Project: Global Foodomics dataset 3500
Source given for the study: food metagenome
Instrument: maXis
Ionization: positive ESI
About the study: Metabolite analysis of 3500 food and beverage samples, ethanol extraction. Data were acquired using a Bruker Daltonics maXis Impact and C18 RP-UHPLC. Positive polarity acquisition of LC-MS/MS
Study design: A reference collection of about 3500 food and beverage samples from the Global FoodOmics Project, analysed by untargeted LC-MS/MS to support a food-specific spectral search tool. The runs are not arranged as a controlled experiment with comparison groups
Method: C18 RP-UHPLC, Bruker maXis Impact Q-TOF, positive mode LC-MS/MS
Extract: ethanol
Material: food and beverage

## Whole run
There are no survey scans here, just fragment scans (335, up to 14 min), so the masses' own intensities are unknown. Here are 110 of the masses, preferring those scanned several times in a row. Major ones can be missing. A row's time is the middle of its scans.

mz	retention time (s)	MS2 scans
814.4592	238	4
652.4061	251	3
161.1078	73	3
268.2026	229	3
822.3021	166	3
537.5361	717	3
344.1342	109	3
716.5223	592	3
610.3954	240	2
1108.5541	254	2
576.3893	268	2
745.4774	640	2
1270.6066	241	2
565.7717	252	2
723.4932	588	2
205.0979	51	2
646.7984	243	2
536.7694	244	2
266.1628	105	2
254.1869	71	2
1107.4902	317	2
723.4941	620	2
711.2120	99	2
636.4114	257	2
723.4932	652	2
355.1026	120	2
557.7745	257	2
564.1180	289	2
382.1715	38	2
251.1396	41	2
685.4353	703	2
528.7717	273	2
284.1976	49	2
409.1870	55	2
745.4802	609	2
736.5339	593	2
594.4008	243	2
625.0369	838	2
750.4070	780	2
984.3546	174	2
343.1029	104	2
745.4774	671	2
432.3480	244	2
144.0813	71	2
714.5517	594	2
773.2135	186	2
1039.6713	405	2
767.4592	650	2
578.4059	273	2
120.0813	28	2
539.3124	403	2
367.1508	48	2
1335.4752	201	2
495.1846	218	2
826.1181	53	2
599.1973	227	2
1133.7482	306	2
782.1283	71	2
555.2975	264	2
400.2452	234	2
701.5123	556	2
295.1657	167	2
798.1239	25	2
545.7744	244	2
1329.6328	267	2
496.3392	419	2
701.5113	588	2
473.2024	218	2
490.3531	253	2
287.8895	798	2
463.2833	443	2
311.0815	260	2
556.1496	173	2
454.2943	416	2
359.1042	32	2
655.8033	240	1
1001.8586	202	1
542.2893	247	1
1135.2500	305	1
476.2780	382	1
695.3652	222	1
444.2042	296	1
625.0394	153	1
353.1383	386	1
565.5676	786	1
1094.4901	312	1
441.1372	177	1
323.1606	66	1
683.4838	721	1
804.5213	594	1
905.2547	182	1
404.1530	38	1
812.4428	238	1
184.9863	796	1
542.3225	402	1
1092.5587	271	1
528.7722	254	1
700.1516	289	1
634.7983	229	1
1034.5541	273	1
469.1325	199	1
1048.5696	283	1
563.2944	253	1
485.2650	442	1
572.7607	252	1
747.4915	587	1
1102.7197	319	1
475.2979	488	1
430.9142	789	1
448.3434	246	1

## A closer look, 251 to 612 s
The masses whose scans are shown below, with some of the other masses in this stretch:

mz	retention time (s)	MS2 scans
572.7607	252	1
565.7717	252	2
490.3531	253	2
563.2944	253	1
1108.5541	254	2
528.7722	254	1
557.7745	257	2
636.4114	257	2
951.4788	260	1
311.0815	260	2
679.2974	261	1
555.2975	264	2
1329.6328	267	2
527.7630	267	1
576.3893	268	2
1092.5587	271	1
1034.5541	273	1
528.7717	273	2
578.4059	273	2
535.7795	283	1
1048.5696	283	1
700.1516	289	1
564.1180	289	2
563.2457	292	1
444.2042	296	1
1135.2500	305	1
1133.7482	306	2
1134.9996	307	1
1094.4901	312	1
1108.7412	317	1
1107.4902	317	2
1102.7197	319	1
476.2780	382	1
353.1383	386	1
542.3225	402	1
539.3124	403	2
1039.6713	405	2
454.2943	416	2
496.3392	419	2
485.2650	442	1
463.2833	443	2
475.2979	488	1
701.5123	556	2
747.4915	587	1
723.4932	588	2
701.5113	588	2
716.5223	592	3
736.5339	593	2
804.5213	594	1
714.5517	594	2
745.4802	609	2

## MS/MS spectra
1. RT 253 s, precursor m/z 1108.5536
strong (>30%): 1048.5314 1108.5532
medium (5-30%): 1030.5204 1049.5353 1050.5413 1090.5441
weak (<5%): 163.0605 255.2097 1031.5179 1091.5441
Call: Neutral losses: H2O to 1090.5441, C2H4O2 to 1048.5314.

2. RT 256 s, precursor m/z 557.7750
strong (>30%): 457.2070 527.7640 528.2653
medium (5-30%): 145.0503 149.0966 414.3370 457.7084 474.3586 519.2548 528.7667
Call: Neutral losses: CH2O to 527.7640. By mass alone: 149.0966 C10H13O+.

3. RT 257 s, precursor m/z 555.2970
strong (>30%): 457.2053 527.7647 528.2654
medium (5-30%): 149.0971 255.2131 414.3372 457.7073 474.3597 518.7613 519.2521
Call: By mass alone: 149.0971 C10H13O+.

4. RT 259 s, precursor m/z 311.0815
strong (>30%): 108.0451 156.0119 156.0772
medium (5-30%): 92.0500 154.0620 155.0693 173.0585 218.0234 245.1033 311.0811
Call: [M+H]+ of C12H14N4O4S, probably Sulfadimethoxine, COc1cc(NS(=O)(=O)c2ccc(N)cc2)nc(OC)n1. Confidence 0.79. Class: Benzene and substituted derivatives.
Possible structures for C12H14N4O4S [M+H]+ (probability): 0.79 Sulfadimethoxine, COc1cc(NS(=O)(=O)c2ccc(N)cc2)nc(OC)n1 | 0.09 sulphamoprine, COc1cc(OC)nc(NS(=O)(=O)c2ccc(N)cc2)n1 | 0.05 Sulfadoxine, COc1ncnc(NS(=O)(=O)c2ccc(N)cc2)c1OC | 0.07 none of these
Peaks: 311.0811 = precursor | 245.1033 = C12H13N4O2+ | 218.0234 = C6H8N3O4S+ | 156.0772 = C6H10N3O2+ | 156.0119 = C6H6NO2S+ | 154.0620 = C6H8N3O2+ | 108.0451 = C6H6NO+ | 92.0500 = C6H6N+

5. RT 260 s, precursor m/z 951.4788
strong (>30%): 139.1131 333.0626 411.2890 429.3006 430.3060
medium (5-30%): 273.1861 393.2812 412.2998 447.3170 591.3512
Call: Ion C45H75O21+, likely [M+H]+ of C45H74O21; structure open. Confidence 0.79. Class: Steroids and steroid derivatives.
Peaks: 591.3512 = C33H51O9+ | 429.3006 = C27H41O4+ | 412.2998 = C27H40O3+• | 411.2890 = C27H39O3+ | 393.2812 = C27H37O2+ | 333.0626 = C16H13O8+ | 273.1861 = C18H25O2+ | 139.1131 = C9H15O+

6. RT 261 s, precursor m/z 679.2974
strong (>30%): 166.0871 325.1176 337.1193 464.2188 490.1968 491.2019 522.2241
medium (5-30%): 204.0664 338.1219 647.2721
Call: Tentatively Hv-NCC-1, COC(=O)C1C(=O)c2c([nH]c(Cc3[nH]c(C=O)c(C)c3CCO)c2C)C1c1[nH]c(CC2NC(=O)C(C(O)CO)=C2C)c(C)c1CCC(=O)O (C35H42N4O10, [M+H]+). Confidence 0.68. Class: Tetrapyrroles and derivatives.
Possible structures for C35H42N4O10 [M+H]+ (probability): 0.68 Hv-NCC-1, COC(=O)C1C(=O)c2c([nH]c(Cc3[nH]c(C=O)c(C)c3CCO)c2C)C1c1[nH]c(CC2NC(=O)C(C(O)CO)=C2C)c(C)c1CCC(=O)O | 0.32 none of these
Peaks: 647.2721 = C34H39N4O9+ | 522.2241 = C28H32N3O7+ | 490.1968 = C27H28N3O6+ | 464.2188 = C26H30N3O5+ | 337.1193 = C19H17N2O4+ | 325.1176 = C18H17N2O4+ | 204.0664 = C11H10NO3+ | 166.0871 = C9H12NO2+

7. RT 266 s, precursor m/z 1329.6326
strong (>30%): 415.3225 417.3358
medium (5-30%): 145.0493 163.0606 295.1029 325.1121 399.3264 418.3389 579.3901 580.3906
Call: Tentative composition C61H101O31+. Confidence 0.53.
Peaks: 417.3358 = C27H45O3+ | 415.3225 = C27H43O3+ | 399.3264 = C27H43O2+ | 325.1121 = C12H21O10+ | 295.1029 = C11H19O9+ | 163.0606 = C6H11O5+ | 145.0493 = C6H9O4+

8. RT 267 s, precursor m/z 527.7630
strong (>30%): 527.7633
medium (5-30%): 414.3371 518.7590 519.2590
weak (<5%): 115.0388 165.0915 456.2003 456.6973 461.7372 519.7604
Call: By mass alone: 115.0388 C5H7O3+.

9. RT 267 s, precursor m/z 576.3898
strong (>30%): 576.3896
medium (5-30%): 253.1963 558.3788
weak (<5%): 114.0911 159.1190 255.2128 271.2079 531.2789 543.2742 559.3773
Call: Ion C33H54NO7+, likely [M+H]+ of C33H53NO7; structure open. Confidence 0.71. Class: Steroids and steroid derivatives.
Possible structures (probability): 0.37 3beta-{O-glucopyranosyloxy}-22alphaN-spirosol-5-ene, CC1CCC2(NC1)OC1CC3C4CC=C5CC(OC6OC(CO)C(O)C(O)C6O)CCC5(C)C4CCC3(C)C1C2C as [M+H]+ | 0.11 CC1CCC2(OC1)OC1CC3C4CC=C5CC(OC6OC7COC(C7O)C6O)CCC5(C)C4CCC3(C)C1C2C as [M+NH4]+ | 0.52 none of these
Peaks: 576.3896 = precursor | 558.3788 = C33H52NO6+ | 271.2079 = C19H27O+ | 255.2128 = C19H27+ | 253.1963 = C19H25+ | 114.0911 = C6H12NO+

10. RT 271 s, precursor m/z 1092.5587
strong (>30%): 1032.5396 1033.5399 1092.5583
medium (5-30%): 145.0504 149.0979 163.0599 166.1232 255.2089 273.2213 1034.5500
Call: Tentative composition C52H86NO23+. Confidence 0.53.
Possible structures for C52H85NO23 [M+H]+ (probability): 0.40 CC(=O)OC1CC(C)CNC12OC1CC3C4CCC5CC(OC6OC(CO)C(OC7OC(CO)C(O)C(OC8OCC(O)C(O)C8O)C7OC7OC(CO)C(O)C(O)C7O)C(O)C6O)CCC5(C)C4CCC3(C)C1C2C | 0.60 none of these
Peaks: 1092.5583 = precursor | 1032.5396 = C50H82NO21+ | 273.2213 = C19H29O+ | 166.1232 = C10H16NO+ | 163.0599 = C6H11O5+ | 145.0504 = C6H9O4+

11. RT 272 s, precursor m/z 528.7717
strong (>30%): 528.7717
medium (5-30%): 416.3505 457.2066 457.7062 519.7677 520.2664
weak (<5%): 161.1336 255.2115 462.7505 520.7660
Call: By mass alone: 161.1336 C12H17+.

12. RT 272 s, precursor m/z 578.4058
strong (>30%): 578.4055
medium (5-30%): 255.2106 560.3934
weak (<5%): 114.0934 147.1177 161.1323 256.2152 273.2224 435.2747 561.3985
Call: [M+H]+ of C33H55NO7; probably CC1CCC2(NC1)OC1CC3C4CCC5CC(OC6OC(CO)C(O)C(O)C6O)CCC5(C)C4CCC3(C)C1C2C or a near isomer. Confidence 0.71. Class: Steroids and steroid derivatives.
Peaks: 578.4055 = precursor | 560.3934 = C33H54NO6+ | 435.2747 = C25H39O6+ | 273.2224 = C19H29O+ | 255.2106 = C19H27+ | 161.1323 = C12H17+ | 147.1177 = C11H15+

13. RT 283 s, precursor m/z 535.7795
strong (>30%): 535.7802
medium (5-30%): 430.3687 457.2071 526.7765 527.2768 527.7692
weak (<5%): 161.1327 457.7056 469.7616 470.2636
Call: By mass alone: 161.1327 C12H17+.

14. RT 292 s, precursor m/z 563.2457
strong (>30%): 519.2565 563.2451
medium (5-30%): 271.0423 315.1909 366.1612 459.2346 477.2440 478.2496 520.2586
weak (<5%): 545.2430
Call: Tentative composition C27H40NaO11+. This ion alone may not settle the call. Confidence 0.89.
Peaks: 563.2451 = precursor | 519.2565 = C26H40NaO9+ | 459.2346 = C24H36NaO7+ | 271.0423 = C9H12NaO8+

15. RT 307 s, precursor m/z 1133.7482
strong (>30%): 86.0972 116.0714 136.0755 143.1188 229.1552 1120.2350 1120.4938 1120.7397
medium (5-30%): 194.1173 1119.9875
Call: By mass alone: 143.1188 C7H15N2O+, 116.0714 C5H10NO2+, 86.0972 C5H12N+. Possible markers: 86.0972 (leucine or isoleucine immonium).

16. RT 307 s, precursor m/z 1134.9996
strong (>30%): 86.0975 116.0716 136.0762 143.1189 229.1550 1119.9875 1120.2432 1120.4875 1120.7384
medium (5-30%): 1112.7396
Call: By mass alone: 143.1189 C7H15N2O+, 136.0762 C8H10NO+, 116.0716 C5H10NO2+, 86.0975 C5H12N+. Possible markers: 136.0762 (tyrosine immonium), 86.0975 (leucine or isoleucine immonium).

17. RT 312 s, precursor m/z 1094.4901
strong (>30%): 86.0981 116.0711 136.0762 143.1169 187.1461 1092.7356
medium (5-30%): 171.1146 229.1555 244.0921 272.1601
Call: By mass alone: 136.0762 C8H10NO+, 116.0711 C5H10NO2+. Possible markers: 136.0762 (tyrosine immonium).

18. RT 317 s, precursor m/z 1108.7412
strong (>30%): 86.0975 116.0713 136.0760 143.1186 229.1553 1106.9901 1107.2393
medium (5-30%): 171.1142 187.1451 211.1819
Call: By mass alone: 143.1186 C7H15N2O+, 116.0713 C5H10NO2+, 86.0975 C5H12N+. Possible markers: 86.0975 (leucine or isoleucine immonium).

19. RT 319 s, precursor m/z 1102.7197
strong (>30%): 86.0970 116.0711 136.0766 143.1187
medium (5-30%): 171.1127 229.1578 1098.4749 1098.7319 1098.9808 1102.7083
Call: By mass alone: 143.1187 C7H15N2O+, 136.0766 C8H10NO+, 116.0711 C5H10NO2+, 86.0970 C5H12N+. Possible markers: 136.0766 (tyrosine immonium), 86.0970 (leucine or isoleucine immonium).

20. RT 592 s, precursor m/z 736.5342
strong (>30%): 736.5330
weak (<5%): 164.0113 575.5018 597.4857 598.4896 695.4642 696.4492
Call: Tentative composition C40H75NNaO9+. This scan alone may not settle the call. Confidence 0.86.
Peaks: 736.5330 = precursor | 597.4857 = C37H66NaO4+ | 575.5018 = C35H68NaO4+

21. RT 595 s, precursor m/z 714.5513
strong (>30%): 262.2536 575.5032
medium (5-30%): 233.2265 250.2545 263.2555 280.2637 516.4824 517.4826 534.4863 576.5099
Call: A weak lead: HexCer 34:2;O3, C40H75NO9, [M+H]+. Confidence 0.54.
Peaks: 576.5099 = C37H68O4+• | 575.5032 = C37H67O4+ | 517.4826 = C31H65O5+ | 280.2637 = C18H34NO+ | 262.2536 = C18H32N+ | 250.2545 = C17H32N+ | 233.2265 = C17H29+

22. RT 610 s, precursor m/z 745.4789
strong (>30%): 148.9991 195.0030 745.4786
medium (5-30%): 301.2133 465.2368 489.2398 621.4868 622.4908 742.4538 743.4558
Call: Tentative composition C41H71NaO8P+. Confidence 0.61.
Peaks: 745.4786 = precursor | 621.4868 = C39H66NaO4+ | 489.2398 = C25H39NaO6P+ | 465.2368 = C23H39NaO6P+ | 301.2133 = C18H30NaO2+ | 195.0030 = C3H9NaO6P+

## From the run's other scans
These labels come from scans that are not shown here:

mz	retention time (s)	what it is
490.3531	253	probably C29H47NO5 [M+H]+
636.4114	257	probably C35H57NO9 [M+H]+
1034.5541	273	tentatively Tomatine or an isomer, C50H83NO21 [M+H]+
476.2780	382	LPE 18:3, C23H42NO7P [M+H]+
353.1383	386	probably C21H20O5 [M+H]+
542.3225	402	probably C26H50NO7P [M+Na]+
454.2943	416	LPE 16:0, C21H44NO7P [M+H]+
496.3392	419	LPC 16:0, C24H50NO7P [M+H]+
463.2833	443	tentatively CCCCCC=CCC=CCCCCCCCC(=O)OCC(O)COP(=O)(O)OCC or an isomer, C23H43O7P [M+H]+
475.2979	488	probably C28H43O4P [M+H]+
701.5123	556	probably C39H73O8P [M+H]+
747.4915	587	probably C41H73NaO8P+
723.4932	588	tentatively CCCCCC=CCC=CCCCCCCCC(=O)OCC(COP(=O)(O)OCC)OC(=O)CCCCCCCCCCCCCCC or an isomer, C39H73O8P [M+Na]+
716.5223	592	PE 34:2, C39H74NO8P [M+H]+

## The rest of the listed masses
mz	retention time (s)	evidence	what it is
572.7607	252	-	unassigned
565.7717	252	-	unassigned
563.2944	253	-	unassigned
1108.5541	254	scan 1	unassigned
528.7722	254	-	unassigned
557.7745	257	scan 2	unassigned
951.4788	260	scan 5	probably C45H74O21 [M+H]+
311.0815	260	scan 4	likely Sulfadimethoxine, C12H14N4O4S [M+H]+, often an added standard
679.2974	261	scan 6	tentatively Hv-NCC-1, C35H42N4O10 [M+H]+
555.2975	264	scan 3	unassigned
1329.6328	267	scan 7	tentatively C61H101O31+
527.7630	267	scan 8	unassigned
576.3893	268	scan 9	probably C33H53NO7 [M+H]+
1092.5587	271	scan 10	tentatively C52H86NO23+
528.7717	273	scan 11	unassigned
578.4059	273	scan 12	likely CC1CCC2(NC1)OC1CC3C4CCC5CC(OC6OC(CO)C(O)C(O)C6O)CCC5(C)C4CCC3(C)C1C2C or an isomer, C33H55NO7 [M+H]+
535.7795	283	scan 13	unassigned
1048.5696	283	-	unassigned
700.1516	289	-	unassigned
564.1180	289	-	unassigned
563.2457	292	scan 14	tentatively C27H40NaO11+
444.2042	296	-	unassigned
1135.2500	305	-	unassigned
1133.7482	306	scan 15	unassigned
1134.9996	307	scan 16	unassigned
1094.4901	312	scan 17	unassigned
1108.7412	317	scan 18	unassigned
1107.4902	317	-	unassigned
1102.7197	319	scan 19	unassigned
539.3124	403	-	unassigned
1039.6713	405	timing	probably [2M+H]+ of the molecule that gives 542.3225 (C26H50NO7P)
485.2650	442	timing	probably [M+Na]+ of the molecule that gives 463.2833 (tentatively CCCCCC=CCC=CCCCCCCCC(=O)OCC(O)COP(=O)(O)OCC or an isomer)
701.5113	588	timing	probably [M+H]+ of the molecule that gives 723.4932 (C39H73O8P)
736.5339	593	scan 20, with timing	probably [M+Na]+ of the molecule that gives 714.5517 (tentatively HexCer 34:2;O3)
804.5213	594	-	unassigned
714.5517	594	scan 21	tentatively HexCer 34:2;O3, C40H75NO9 [M+H]+
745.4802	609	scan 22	tentatively C41H71NaO8P+

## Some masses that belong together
- At 402 s, 2 masses probably come from one molecule, C26H50NO7P: 542.3225 [M+Na]+ and 1039.6713 [2M+H]+.
- At 443 s, 2 masses probably come from one molecule, tentatively CCCCCC=CCC=CCCCCCCCC(=O)OCC(O)COP(=O)(O)OCC or an isomer (C23H43O7P): 463.2833 [M+H]+ and 485.2650 [M+Na]+.
- At 588 s, 2 masses probably come from one molecule, tentatively CCCCCC=CCC=CCCCCCCCC(=O)OCC(COP(=O)(O)OCC)OC(=O)CCCCCCCCCCCCCCC or an isomer (C39H73O8P): 723.4932 [M+Na]+ and 701.5113 [M+H]+.
- At 594 s, 2 masses probably come from one molecule, tentatively HexCer 34:2;O3 (C40H75NO9): 714.5517 [M+H]+ and 736.5339 [M+Na]+.